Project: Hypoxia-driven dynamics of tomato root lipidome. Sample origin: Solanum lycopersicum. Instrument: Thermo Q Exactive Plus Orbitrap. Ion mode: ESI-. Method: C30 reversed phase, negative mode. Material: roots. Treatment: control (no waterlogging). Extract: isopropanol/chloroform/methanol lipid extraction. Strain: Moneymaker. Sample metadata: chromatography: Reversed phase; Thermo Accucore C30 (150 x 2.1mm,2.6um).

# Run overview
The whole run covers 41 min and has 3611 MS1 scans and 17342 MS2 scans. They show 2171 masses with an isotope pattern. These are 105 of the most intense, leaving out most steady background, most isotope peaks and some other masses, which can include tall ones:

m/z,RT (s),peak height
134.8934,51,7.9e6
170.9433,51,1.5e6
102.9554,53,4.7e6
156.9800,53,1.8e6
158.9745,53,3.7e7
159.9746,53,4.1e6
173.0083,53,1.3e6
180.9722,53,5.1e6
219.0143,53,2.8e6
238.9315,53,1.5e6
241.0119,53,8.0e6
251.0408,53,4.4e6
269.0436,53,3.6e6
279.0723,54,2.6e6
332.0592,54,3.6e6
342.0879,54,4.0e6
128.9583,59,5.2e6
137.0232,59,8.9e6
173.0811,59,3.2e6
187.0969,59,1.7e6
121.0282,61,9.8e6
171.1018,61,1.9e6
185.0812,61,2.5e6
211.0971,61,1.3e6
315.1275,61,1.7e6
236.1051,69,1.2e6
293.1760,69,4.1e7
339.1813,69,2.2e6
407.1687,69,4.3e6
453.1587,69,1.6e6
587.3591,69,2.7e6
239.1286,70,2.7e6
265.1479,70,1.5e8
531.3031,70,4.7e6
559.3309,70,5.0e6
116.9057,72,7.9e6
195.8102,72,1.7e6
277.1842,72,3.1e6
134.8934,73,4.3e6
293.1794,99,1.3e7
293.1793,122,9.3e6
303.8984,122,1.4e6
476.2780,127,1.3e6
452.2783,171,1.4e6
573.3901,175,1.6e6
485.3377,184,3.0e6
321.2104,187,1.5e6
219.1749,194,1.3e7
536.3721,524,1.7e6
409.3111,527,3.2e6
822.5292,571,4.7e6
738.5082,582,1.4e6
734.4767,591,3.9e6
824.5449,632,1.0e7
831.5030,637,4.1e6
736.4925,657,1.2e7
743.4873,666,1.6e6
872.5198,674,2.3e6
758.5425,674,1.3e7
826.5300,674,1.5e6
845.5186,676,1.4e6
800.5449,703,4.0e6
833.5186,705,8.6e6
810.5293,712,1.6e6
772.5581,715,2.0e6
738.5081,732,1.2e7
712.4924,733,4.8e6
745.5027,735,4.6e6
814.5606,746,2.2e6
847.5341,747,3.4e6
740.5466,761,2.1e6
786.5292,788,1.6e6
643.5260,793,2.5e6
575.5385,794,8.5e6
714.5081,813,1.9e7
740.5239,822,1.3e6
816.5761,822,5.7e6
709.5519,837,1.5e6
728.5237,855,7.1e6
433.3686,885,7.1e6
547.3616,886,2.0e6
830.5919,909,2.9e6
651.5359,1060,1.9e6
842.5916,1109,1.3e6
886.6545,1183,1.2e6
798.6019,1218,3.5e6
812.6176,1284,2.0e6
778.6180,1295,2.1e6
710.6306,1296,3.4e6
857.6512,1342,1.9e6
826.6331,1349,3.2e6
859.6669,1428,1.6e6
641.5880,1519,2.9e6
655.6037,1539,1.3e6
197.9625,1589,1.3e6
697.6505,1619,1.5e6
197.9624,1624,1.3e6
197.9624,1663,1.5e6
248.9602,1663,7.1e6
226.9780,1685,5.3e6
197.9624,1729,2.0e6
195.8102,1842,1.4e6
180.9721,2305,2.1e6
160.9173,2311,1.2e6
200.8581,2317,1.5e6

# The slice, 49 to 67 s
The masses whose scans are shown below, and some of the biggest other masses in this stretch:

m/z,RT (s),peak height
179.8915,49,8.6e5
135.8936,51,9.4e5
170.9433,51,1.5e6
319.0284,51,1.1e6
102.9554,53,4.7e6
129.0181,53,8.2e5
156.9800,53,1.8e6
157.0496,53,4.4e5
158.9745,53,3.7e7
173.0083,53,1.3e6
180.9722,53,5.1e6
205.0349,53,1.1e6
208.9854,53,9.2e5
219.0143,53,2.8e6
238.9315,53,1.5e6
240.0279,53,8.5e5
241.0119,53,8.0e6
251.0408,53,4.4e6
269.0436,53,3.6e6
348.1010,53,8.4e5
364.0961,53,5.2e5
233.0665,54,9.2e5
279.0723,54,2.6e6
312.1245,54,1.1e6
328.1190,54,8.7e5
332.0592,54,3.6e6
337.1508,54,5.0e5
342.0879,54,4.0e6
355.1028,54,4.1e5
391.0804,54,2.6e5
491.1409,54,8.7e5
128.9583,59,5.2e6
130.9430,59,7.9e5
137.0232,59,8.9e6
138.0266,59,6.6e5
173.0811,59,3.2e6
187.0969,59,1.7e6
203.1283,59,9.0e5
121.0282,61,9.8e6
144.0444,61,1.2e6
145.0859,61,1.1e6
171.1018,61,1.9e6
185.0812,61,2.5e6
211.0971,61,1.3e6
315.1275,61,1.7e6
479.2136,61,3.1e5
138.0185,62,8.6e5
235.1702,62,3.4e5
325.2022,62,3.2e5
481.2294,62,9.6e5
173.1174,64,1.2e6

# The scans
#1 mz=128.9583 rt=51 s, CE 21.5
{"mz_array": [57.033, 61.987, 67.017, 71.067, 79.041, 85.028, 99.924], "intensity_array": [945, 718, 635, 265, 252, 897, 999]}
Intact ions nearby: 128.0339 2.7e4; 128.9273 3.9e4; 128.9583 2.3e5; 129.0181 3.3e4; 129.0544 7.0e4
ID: Reads as inorganic or metal-containing ion. This scan alone may not settle the call. (p = 0.78)

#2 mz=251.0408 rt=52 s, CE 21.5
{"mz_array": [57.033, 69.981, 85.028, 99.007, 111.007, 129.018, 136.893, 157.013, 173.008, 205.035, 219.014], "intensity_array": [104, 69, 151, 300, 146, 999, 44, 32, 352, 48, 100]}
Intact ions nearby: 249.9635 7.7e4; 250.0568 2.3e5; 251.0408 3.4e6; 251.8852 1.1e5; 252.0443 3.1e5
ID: Composition C8H11O9-; not identified further.

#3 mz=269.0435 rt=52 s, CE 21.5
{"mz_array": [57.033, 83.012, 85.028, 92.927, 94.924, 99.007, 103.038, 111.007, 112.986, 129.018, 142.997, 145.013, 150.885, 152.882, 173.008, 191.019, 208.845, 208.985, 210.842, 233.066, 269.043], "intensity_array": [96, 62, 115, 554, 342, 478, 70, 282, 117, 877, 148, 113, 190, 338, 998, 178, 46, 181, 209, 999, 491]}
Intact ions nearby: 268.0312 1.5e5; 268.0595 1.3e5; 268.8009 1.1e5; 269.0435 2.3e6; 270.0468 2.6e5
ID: Tentative composition C9H14ClO7-.

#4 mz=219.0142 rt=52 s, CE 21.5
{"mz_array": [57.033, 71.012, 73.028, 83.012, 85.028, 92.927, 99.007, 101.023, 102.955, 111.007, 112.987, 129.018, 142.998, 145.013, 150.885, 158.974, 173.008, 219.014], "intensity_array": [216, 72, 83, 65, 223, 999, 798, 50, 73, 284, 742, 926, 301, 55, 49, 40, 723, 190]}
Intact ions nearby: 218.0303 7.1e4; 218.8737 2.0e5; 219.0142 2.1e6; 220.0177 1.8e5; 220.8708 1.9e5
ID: Tentative composition C7H7O8-. This ion alone may not settle the call.

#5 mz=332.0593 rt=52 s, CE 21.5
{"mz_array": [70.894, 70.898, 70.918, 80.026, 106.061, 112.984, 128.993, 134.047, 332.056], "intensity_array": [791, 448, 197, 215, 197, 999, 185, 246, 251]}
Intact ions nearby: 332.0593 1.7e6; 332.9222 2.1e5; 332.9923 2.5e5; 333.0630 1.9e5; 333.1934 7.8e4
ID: Reads as inorganic or metal-containing ion. (p = 0.65)

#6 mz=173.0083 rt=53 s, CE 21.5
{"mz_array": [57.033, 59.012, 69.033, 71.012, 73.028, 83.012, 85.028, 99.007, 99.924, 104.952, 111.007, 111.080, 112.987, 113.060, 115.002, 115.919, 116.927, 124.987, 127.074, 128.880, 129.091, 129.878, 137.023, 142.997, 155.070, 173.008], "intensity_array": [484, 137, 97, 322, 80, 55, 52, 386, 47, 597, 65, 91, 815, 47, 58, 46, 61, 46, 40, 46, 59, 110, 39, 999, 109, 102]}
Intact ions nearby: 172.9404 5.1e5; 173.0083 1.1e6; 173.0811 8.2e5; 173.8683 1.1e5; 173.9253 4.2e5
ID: Elutes with scan 2, which has this ion among its fragments, so it may be a piece formed before the scan. Going by this scan only: Neutral losses: CH2O to 142.997, C2H4O2 to 112.987, C2H2O3 to 99.007. The spectrum may be mixed.

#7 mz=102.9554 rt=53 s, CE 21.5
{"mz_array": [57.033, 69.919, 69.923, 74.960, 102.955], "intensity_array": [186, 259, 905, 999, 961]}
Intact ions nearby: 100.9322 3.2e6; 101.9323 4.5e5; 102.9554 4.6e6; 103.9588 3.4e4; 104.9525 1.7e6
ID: Reads as inorganic or metal-containing ion. (p = 0.80)

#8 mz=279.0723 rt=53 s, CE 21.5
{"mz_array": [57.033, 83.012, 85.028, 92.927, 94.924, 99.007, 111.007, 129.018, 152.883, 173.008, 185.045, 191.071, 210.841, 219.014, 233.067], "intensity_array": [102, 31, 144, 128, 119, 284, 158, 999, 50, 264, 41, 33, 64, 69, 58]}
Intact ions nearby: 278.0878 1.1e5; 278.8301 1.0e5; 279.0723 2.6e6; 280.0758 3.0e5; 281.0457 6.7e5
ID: Appears at about the same time as scan 3, and together they fit one molecule, C9H14O7, as [M+Cl]- there and [M+HCOO]- here. So this ion is probably C10H15O9-.

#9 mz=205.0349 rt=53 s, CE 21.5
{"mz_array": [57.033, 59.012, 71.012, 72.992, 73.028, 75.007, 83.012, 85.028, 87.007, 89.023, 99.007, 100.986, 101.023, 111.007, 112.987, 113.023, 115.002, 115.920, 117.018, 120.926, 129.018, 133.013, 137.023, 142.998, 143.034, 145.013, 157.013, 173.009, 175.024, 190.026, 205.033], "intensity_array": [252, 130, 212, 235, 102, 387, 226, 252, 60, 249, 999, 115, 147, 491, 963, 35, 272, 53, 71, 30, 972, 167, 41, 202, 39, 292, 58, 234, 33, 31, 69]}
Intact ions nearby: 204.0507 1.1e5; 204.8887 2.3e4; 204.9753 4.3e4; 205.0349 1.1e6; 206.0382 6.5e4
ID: Elutes with scan 2, and the two masses fit one molecule, C7H10O7, as [M+HCOO]- there and [M-H]- here. The ion is then C7H9O7-.

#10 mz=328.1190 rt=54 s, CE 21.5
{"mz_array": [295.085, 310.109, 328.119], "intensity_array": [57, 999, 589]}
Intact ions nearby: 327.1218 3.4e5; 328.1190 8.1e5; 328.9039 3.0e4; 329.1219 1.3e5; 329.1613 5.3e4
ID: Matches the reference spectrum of N-trans-Feruloyloctopamine. Formula C18H19NO5, ion [M-H]-, structure COc1cc(C=CC(=O)NCC(O)c2ccc(O)cc2)ccc1O. Belongs to Phenylpropanoids and polyketides > Cinnamic acids and derivatives.
Fragment ions: 310.109: C18H16NO4- (H2O lost) | 328.119: precursor

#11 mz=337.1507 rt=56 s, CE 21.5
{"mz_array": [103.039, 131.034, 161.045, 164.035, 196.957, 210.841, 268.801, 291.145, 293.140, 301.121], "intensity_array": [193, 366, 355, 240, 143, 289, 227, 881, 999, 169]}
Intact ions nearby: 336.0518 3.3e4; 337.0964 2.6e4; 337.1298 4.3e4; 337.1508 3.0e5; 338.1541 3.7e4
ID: Tentative composition C14H25O9-.

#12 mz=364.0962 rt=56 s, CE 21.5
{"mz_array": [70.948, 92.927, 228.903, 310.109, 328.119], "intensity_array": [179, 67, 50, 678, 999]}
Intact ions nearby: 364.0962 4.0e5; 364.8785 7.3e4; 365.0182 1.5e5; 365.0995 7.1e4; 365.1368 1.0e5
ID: Appears at about the same time as scan 10, and together they fit one molecule, C18H19NO5, as [M-H]- there and [M+Cl]- here. [M+Cl]- of C18H19NO5; probably N-trans-Feruloyloctopamine, COc1cc(C=CC(=O)NCC(O)c2ccc(O)cc2)ccc1O or a near isomer. (p = 0.86).
Fragment ions: 310.109: C18H16NO4- | 328.119: C18H18NO5- (HCl lost)
Ranked candidates for C18H19NO5 [M+Cl]-: N-trans-Feruloyloctopamine, COc1cc(C=CC(=O)NCC(O)c2ccc(O)cc2)ccc1O (0.28) | something else (0.72)

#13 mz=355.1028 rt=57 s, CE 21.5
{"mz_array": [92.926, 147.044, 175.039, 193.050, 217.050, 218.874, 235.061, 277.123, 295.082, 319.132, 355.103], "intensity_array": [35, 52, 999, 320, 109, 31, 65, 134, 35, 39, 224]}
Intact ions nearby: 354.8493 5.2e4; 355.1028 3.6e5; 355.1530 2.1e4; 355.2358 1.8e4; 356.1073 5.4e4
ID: [M-H]- of C16H20O9; a weak lead is Feruloyl Hexoside, COc1cc(C=CC(=O)OC2OC(CO)C(O)C(O)C2O)ccc1O or something close to it. (p = 0.69).
Fragment ions: 147.044: C9H7O2- | 175.039: C10H7O3- (C6H12O6 lost) | 193.050: C10H9O4- (C6H10O5 lost) | 217.050: C12H9O4- (C4H10O5 lost) | 235.061: C12H11O5- (C4H8O4 lost) | 355.103: precursor

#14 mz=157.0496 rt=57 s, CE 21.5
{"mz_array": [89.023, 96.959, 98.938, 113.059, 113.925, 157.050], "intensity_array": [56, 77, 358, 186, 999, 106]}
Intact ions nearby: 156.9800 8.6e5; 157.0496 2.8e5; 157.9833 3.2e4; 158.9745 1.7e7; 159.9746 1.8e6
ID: Reads as inorganic or metal-containing ion. (p = 0.80) The spectrum may be mixed.

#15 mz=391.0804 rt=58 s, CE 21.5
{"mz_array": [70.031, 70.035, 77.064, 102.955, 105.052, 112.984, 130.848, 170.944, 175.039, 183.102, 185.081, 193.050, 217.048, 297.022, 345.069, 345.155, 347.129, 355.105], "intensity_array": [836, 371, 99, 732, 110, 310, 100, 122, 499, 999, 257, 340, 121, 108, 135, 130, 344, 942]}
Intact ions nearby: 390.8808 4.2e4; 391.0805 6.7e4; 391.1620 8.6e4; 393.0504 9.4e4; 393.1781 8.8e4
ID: Comes out with scan 13, and together they fit one molecule, C16H20O9, as [M-H]- there and [M+Cl]- here. The ion is then C16H20ClO9-.

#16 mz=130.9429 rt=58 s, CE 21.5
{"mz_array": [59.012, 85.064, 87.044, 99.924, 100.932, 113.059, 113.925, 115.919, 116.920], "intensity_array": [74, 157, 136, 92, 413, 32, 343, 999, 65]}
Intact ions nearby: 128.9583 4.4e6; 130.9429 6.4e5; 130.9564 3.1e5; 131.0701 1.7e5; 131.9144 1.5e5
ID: Reads as inorganic or metal-containing ion. (p = 0.80) The spectrum may be mixed.

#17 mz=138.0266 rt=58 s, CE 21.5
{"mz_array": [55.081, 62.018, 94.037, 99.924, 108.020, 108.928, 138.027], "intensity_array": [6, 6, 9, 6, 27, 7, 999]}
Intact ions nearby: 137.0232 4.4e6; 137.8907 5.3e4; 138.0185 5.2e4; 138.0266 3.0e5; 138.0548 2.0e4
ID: Neutral losses: CO2 to 94.037.

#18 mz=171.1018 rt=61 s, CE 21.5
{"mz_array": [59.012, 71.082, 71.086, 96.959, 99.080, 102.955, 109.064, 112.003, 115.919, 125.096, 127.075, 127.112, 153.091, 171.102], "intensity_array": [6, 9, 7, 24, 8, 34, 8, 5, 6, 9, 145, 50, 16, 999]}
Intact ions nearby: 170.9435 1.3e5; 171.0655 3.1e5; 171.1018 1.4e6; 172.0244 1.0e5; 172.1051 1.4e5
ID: Neutral losses: H2O to 153.091, CO2 to 127.112.

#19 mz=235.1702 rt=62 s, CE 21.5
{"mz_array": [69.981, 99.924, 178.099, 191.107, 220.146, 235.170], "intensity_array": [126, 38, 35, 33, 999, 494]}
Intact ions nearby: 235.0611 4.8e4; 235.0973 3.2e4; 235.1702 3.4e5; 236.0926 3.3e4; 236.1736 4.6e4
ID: Ion C15H23O2-, likely [M-H]- of C15H24O2; structure open. This scan alone may not settle the call. (p = 0.92).
Fragment ions: 220.146: C14H20O2-• | 235.170: precursor
Ranked candidates for C15H24O2 [M-H]-: 2,6-di-tert-butyl-4-methoxyphenol, COc1cc(C(C)(C)C)c(O)c(C(C)(C)C)c1 (0.20) | 2,3-dibutyl-4-methoxyphenol, CCCCc1c(O)ccc(OC)c1CCCC (0.10) | 2,5-dibutyl-4-methoxyphenol, CCCCc1cc(OC)c(CCCC)cc1O (0.08) | 2,5-Di-tert-butyl-4-methoxyphenol, COc1cc(C(C)(C)C)c(O)cc1C(C)(C)C (0.08) | something else (0.54)

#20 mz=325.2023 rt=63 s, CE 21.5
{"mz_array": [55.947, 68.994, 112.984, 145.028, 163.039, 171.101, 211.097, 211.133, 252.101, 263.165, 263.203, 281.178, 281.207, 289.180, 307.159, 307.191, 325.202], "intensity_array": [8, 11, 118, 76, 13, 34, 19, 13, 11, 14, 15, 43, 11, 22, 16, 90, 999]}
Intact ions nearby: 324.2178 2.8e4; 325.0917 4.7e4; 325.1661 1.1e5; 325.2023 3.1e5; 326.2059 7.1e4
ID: Ion C18H29O5-, likely [M-H]- of C18H30O5; structure open.

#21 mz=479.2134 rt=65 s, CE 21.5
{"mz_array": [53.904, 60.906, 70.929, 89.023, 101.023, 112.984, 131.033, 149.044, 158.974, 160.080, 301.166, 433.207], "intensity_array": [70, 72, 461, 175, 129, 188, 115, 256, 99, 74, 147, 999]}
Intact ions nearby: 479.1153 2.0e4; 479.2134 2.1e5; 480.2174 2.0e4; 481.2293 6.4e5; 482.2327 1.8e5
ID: Composition C21H35O12-; not identified further.

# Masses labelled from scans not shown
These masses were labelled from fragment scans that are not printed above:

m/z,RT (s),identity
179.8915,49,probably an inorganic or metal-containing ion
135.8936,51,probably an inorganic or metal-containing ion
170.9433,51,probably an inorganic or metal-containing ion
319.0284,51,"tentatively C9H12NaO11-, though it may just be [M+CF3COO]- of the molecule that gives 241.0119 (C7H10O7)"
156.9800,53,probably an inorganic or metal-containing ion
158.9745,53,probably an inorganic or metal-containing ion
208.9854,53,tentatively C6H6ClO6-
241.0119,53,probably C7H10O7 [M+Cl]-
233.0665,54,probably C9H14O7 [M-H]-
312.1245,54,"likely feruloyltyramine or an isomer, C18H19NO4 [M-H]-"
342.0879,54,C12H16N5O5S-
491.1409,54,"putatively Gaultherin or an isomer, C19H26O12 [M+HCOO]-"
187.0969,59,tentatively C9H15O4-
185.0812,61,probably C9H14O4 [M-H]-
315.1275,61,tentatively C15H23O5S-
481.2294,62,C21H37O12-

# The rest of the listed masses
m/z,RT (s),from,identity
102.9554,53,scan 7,probably an inorganic or metal-containing ion
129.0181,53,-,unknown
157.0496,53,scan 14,probably an inorganic or metal-containing ion
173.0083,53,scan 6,unknown
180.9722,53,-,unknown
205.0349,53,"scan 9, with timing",probably [M-H]- of the molecule that gives 241.0119 (C7H10O7)
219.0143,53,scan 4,tentatively C7H7O8-
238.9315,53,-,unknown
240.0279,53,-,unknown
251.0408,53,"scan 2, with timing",probably [M+HCOO]- of the molecule that gives 241.0119 (C7H10O7)
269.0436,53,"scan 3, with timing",probably [M+Cl]- of the molecule that gives 233.0665 (C9H14O7)
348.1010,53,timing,probably [M+Cl]- of the molecule that gives 312.1245 (likely feruloyltyramine or an isomer)
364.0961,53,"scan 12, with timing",probably [M+Cl]- of the molecule that gives 328.1190 (putatively N-trans-Feruloyloctopamine)
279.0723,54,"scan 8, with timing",probably [M+HCOO]- of the molecule that gives 233.0665 (C9H14O7)
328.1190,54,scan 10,"putatively N-trans-Feruloyloctopamine, C18H19NO5 [M-H]-"
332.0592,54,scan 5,probably an inorganic or metal-containing ion
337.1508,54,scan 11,tentatively C14H25O9-
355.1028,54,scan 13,"tentatively Feruloyl Hexoside or an isomer, C16H20O9 [M-H]-"
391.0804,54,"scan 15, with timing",probably [M+Cl]- of the molecule that gives 355.1028 (tentatively Feruloyl Hexoside or an isomer)
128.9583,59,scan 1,probably an inorganic or metal-containing ion
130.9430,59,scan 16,probably an inorganic or metal-containing ion
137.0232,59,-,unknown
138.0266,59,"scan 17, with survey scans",probably an isotope peak of 137.0232
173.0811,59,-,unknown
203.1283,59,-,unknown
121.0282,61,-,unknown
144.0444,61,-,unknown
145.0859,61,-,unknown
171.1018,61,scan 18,unknown
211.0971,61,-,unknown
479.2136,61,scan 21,probably C21H35O12-
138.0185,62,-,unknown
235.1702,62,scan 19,probably C15H24O2 [M-H]-
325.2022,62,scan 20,probably C18H30O5 [M-H]-
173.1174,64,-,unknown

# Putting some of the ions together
- At 53 s, 3 masses probably come from one molecule, C7H10O7: 241.0119 [M+Cl]-, 205.0349 [M-H]- and 251.0408 [M+HCOO]-.
- At 54 s, 2 masses probably come from one molecule, putatively N-trans-Feruloyloctopamine (C18H19NO5): 328.1190 [M-H]- and 364.0961 [M+Cl]-.
- At 54 s, 2 masses probably come from one molecule, likely feruloyltyramine or an isomer (C18H19NO4): 312.1245 [M-H]- and 348.1010 [M+Cl]-.
- At 54 s, 2 masses probably come from one molecule, tentatively Feruloyl Hexoside or an isomer (C16H20O9): 355.1028 [M-H]- and 391.0804 [M+Cl]-.
- At 54 s, 3 masses probably come from one molecule, C9H14O7: 233.0665 [M-H]-, 279.0723 [M+HCOO]- and 269.0436 [M+Cl]-.